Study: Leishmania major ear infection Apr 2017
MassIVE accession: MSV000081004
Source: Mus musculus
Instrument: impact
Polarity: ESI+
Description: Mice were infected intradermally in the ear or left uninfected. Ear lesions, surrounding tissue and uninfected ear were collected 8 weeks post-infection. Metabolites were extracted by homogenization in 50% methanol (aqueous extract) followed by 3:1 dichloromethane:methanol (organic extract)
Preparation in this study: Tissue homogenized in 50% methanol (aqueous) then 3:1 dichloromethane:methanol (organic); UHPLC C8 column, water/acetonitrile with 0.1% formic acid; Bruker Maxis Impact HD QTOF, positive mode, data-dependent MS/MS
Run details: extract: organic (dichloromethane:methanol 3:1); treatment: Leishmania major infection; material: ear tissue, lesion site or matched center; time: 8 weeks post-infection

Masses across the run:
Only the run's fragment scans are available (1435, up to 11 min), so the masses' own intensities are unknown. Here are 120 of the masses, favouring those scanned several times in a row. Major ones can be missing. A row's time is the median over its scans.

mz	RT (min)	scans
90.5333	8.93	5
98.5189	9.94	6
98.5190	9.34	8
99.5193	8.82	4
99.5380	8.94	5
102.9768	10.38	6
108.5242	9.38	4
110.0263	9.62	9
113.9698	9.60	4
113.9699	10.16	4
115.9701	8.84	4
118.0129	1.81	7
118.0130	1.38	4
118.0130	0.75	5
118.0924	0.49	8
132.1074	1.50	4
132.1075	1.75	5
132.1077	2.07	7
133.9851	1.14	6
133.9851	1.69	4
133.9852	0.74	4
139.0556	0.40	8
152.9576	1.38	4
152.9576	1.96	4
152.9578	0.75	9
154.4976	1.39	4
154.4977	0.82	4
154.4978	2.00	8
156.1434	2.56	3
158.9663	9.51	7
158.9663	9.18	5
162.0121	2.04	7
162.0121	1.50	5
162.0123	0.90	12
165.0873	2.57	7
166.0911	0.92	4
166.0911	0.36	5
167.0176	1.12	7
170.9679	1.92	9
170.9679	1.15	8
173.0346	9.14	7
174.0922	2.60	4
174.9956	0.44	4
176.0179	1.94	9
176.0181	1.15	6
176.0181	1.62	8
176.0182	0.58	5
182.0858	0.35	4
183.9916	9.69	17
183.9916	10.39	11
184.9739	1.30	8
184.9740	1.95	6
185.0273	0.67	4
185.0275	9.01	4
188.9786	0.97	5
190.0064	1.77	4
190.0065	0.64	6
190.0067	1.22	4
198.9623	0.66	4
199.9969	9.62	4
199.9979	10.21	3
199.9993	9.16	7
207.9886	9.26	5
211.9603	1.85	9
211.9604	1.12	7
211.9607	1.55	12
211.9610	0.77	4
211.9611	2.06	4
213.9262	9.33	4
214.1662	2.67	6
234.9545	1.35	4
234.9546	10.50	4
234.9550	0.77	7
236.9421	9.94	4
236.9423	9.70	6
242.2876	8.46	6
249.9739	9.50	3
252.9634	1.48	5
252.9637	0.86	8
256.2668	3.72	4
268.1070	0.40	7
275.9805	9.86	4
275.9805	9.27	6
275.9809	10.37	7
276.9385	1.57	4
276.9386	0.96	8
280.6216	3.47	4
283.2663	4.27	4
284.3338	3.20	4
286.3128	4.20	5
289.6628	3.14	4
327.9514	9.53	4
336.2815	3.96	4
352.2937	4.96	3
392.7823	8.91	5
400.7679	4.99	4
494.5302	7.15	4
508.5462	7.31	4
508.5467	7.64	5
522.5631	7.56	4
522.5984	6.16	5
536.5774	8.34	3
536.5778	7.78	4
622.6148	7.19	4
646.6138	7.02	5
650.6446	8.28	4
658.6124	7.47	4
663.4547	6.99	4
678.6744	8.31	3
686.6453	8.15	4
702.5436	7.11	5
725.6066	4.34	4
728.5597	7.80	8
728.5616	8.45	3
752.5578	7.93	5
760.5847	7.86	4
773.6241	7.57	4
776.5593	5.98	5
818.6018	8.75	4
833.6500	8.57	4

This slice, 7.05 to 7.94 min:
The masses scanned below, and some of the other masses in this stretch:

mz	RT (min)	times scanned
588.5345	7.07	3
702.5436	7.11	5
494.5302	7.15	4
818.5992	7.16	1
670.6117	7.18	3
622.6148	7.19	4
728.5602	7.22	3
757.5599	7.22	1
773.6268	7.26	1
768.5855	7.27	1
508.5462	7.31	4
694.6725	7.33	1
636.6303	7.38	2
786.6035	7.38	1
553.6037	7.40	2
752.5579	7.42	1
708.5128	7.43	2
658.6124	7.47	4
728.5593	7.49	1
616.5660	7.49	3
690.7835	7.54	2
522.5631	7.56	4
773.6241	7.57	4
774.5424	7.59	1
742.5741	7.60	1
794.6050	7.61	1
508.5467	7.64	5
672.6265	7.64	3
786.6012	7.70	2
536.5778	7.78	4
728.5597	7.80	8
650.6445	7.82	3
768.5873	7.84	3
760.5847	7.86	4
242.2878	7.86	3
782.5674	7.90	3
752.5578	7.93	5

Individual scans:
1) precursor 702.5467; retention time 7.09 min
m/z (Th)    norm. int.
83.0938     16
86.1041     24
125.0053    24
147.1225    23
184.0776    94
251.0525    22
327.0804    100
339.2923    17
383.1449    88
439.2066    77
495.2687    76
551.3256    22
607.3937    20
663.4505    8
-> Ion formula probably C39H77NO7P+.

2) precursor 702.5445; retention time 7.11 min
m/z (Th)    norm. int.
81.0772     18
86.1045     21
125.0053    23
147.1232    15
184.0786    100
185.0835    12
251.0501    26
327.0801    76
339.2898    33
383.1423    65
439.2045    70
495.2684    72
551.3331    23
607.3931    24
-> Ion formula probably C39H77NO7P+. Much of the strong signal is not assigned to this ion.

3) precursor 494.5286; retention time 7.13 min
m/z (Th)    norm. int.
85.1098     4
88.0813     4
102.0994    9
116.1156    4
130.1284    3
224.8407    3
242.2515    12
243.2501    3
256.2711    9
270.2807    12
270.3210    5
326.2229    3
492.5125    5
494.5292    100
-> Ion formula probably C33H68NO+.

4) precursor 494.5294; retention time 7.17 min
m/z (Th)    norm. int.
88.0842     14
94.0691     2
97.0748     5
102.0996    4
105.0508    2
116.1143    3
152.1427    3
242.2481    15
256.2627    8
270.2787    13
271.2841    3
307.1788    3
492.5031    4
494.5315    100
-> Ion formula probably C33H68NO+.

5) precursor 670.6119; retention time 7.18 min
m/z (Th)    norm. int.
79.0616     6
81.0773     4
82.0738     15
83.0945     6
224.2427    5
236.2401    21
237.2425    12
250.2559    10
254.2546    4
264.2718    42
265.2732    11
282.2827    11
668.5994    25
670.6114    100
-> Composition C42H81NNaO3+; not identified further. Another ion of the same compound would help confirm this.

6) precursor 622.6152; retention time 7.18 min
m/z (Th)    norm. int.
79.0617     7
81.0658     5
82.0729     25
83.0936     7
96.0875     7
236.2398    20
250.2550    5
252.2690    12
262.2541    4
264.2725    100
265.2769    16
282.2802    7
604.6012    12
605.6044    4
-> Lipid: Cer 18:1;O2/22:0 (C40H79NO3, [M+H]+).
Peak formulas, by exact mass:
  m/z 236.2398 C16H30N+
  m/z 250.2550 C17H32N+
  m/z 252.2690 C17H34N+
  m/z 282.2802 C18H36NO+
  m/z 604.6012 C40H78NO2+

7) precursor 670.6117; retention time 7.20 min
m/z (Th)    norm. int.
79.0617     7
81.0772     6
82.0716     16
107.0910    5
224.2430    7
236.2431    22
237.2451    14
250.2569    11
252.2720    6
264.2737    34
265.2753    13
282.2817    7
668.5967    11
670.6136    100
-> Ion formula probably C42H81NNaO3+.

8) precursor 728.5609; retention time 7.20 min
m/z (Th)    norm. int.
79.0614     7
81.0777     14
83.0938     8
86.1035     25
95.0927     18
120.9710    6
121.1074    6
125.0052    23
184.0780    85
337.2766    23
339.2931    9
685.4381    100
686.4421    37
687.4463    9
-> Composition C41H79NO7P+; not identified further. Much of the strong signal is not assigned to this ion.

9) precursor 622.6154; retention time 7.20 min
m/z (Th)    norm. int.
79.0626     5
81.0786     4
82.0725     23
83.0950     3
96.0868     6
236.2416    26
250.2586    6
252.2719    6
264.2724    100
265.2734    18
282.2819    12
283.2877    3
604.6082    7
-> Cer 18:1;O2/22:0, C40H79NO3, [M+H]+; ceramide by its class-specific fragments.
Peak formulas, by exact mass:
  m/z 252.2719 C17H34N+
  m/z 282.2819 C18H36NO+
  m/z 604.6082 C40H78NO2+

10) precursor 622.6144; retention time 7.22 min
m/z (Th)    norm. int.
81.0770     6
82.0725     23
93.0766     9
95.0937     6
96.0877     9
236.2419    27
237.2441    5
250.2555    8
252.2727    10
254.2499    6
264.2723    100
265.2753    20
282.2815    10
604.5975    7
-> The fragments point to ceramide: Cer 18:1;O2/22:0, C40H79NO3, [M+H]+.
Peak formulas, by exact mass:
  m/z 250.2555 C17H32N+
  m/z 254.2499 C16H32NO+
  m/z 282.2815 C18H36NO+

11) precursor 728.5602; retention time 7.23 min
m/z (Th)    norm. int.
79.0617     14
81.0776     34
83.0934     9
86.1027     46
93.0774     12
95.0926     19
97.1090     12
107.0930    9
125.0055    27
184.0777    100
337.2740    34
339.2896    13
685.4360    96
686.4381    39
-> Composition C41H79NO7P+; not identified further. Much of the strong signal is not assigned to this ion.

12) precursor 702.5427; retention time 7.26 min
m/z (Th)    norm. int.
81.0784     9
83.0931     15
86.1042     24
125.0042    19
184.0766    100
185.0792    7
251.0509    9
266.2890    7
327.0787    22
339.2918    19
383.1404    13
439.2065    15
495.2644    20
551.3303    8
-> Likely formula C39H76NO7P ([M+H]+, ion C39H77NO7P+).
Peak formulas, by exact mass:
  m/z 184.0766 C12H10NO+
  m/z 339.2918 C21H39O3+

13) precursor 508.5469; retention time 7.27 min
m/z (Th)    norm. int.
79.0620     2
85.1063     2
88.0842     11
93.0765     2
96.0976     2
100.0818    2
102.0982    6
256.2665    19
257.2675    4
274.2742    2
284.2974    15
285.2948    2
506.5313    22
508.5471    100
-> Ion formula probably C34H70NO+.

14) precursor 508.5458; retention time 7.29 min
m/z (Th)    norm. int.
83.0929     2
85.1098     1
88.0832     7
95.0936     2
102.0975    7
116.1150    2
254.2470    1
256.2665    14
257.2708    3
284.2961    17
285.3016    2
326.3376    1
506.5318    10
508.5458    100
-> Likely formula C34H69NO ([M+H]+, ion C34H70NO+).

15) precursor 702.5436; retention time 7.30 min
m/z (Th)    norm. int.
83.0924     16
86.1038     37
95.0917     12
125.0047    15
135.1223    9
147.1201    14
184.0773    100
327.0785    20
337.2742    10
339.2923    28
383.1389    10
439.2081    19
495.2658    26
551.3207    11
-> Ion formula probably C39H77NO7P+.

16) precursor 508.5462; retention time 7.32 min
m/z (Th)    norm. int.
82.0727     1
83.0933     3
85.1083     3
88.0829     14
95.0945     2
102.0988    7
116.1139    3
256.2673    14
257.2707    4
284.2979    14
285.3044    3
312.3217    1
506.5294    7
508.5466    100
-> Ion formula probably C34H70NO+.

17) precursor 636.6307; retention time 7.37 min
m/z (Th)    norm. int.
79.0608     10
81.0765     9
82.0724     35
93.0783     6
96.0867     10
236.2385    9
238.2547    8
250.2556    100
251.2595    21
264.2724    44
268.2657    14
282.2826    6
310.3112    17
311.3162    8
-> Level 3: Cer 41:1;O2 | C41H81NO3 | [M+H]+. Sum composition; the individual chains are not resolved.
Peak formulas, by exact mass:
  m/z 236.2385 C16H30N+
  m/z 238.2547 C16H32N+
  m/z 250.2556 C17H32N+
  m/z 268.2657 C17H34NO+
  m/z 282.2826 C18H36NO+
  m/z 310.3112 C20H40NO+

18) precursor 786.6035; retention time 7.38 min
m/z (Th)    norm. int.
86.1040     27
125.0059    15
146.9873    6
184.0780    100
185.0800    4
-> Composition C44H85NO8P+; not identified further.
Peak formulas, by exact mass:
  m/z 184.0780 C12H10NO+

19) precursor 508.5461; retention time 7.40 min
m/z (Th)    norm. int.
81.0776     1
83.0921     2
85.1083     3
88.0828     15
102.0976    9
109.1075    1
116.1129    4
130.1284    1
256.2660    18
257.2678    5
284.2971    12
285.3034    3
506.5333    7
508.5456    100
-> Ion formula probably C34H70NO+.

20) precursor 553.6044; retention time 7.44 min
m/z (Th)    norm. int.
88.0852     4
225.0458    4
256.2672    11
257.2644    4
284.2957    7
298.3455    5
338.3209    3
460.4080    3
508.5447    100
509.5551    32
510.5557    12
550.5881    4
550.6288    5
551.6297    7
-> Ion formula probably C36H77N2O+.
Peak formulas, by exact mass:
  m/z 284.2957 C18H38NO+
  m/z 508.5447 C34H70NO+
Possible structures for C36H73NO [M+NH4]+ (probability):
  N-octadecyloctadecanamide, CCCCCCCCCCCCCCCCCCNC(=O)CCCCCCCCCCCCCCCCC (11%)
  CCCCCCCCCCCCCCCCCCCCNC(=O)CCCCCCCCCCCCCCC (in silico) (10%)
  none of these (79%)

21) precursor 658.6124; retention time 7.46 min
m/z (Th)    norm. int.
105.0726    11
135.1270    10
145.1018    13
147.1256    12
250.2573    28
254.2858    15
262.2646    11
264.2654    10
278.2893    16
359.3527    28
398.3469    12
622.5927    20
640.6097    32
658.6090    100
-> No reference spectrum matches. No confident formula. Neutral losses: 2 H2O to 622.5927.

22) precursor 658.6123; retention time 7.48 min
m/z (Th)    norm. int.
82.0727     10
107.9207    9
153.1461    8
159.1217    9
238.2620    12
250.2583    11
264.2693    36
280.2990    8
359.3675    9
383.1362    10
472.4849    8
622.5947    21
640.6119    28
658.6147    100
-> Ion formula probably C41H81NNaO3+. Another ion of the same compound would help confirm this.

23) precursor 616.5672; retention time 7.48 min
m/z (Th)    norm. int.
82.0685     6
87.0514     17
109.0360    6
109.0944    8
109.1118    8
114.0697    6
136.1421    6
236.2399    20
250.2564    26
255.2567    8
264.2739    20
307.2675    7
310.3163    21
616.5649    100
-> Composition C38H75NNaO3+; not identified further. Another ion of the same compound would help confirm this.

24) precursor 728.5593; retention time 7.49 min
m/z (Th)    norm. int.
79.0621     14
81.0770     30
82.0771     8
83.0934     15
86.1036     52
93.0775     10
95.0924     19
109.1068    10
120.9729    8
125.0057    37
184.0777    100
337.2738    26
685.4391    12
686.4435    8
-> Composition C41H79NO7P+; not identified further.

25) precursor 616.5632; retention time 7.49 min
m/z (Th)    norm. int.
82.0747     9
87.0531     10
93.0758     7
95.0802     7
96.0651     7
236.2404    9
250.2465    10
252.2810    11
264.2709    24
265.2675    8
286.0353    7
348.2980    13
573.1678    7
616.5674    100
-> Composition C38H75NNaO3+; not identified further. Another ion of the same compound would help confirm this.

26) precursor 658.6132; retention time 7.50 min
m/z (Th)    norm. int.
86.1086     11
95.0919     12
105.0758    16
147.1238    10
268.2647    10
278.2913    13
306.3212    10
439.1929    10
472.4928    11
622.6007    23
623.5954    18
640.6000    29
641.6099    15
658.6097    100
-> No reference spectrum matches. No confident formula.

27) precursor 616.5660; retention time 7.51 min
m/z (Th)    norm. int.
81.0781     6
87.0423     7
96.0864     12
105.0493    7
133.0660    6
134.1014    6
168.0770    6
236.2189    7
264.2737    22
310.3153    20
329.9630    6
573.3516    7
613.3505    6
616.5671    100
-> Composition C38H75NNaO3+; not identified further. Another ion of the same compound would help confirm this.

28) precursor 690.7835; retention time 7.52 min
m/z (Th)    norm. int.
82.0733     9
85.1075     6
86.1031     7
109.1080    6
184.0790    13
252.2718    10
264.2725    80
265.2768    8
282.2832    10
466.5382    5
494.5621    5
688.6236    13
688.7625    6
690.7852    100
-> Ion formula probably C48H100N+. Much of the strong signal is not assigned to this ion.

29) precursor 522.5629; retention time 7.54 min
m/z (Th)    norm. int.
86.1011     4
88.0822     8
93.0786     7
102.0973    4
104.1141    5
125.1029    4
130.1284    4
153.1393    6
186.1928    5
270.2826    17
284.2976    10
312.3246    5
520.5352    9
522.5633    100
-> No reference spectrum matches. No confident formula.

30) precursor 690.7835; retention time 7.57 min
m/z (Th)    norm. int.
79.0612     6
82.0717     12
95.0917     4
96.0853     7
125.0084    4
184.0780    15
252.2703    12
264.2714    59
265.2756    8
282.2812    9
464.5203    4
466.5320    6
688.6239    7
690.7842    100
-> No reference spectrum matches. Ranked ion formulas (unconfirmed): C48H100N+ 0.10.

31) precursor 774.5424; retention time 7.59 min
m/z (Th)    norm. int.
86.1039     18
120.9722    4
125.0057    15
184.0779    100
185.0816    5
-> Ion formula probably C43H78NNaO7P+. Class: Glycerophospholipids. Another ion of the same compound would help confirm this.
Peak formulas, by exact mass:
  m/z 184.0779 C12H10NO+

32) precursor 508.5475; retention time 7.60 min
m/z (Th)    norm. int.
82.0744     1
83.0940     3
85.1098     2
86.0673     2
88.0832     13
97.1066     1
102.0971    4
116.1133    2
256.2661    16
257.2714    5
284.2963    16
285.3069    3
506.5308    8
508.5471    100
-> Ion formula probably C34H70NO+.

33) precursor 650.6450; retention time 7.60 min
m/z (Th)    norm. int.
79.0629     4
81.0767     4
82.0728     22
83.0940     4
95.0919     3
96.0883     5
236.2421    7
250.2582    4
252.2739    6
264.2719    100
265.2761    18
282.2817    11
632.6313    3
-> ceramide; Cer 18:1;O2/24:0; C42H83NO3; [M+H]+.
Peak formulas, by exact mass:
  m/z 264.2719 C18H34N+
  m/z 282.2817 C18H36NO+

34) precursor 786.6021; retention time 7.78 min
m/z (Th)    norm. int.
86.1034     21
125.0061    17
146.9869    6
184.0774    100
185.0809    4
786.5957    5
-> Composition C44H85NO8P+; not identified further.
Peak formulas, by exact mass:
  m/z 184.0774 C12H10NO+
  m/z 786.5957 precursor

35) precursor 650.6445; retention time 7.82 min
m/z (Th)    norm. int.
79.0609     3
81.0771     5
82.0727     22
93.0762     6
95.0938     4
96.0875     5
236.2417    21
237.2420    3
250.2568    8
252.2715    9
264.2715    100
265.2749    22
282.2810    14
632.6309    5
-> Lipid: Cer 18:1;O2/24:0 (C42H83NO3, [M+H]+).
Peak formulas, by exact mass:
  m/z 252.2715 C17H34N+
  m/z 264.2715 C18H34N+
  m/z 282.2810 C18H36NO+

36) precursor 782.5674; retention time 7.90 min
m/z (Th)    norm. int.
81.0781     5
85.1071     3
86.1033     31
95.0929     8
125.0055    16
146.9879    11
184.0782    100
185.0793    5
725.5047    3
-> Composition C42H82NNaO8P+; not identified further.
Peak formulas, by exact mass:
  m/z 184.0782 C12H10NO+

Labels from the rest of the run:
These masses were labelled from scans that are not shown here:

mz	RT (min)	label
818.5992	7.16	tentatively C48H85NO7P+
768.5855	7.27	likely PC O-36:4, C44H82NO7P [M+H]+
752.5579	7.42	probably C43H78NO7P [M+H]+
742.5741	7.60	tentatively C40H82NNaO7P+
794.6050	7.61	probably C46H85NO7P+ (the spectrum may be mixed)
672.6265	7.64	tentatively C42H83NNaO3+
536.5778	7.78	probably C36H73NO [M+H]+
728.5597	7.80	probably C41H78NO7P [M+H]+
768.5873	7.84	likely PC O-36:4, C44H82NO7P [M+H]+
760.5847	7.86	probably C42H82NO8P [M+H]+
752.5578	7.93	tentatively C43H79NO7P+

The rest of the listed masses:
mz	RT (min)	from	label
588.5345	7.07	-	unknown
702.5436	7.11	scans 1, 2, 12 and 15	probably C39H76NO7P [M+H]+
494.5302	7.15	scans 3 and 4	tentatively C33H68NO+
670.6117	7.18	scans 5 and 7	probably C42H81NNaO3+
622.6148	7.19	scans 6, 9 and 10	Cer 18:1;O2/22:0, C40H79NO3 [M+H]+
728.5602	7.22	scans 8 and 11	probably C41H79NO7P+ (the spectrum may be mixed)
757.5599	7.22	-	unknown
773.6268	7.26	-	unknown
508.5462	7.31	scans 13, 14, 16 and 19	probably C34H69NO [M+H]+
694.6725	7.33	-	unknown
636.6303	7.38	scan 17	Cer 41:1;O2, C41H81NO3 [M+H]+
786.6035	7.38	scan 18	C44H85NO8P+
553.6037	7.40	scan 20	tentatively C36H77N2O+
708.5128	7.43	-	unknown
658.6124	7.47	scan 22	tentatively C41H81NNaO3+
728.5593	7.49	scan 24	probably C41H79NO7P+
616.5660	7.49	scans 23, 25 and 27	probably C38H75NNaO3+
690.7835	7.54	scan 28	tentatively C48H100N+ (the spectrum may be mixed)
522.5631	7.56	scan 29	unknown
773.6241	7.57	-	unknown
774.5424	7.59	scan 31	tentatively C43H78NNaO7P+
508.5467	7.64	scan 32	tentatively C34H70NO+
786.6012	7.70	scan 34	C44H85NO8P+
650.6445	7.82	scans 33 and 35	Cer 18:1;O2/24:0, C42H83NO3 [M+H]+
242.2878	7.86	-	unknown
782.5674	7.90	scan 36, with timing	probably [M+Na]+ of the molecule that gives 760.5847 (C42H82NO8P)

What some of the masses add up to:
- At 7.86 min, 2 masses probably come from one molecule, C42H82NO8P: 760.5847 [M+H]+ and 782.5674 [M+Na]+.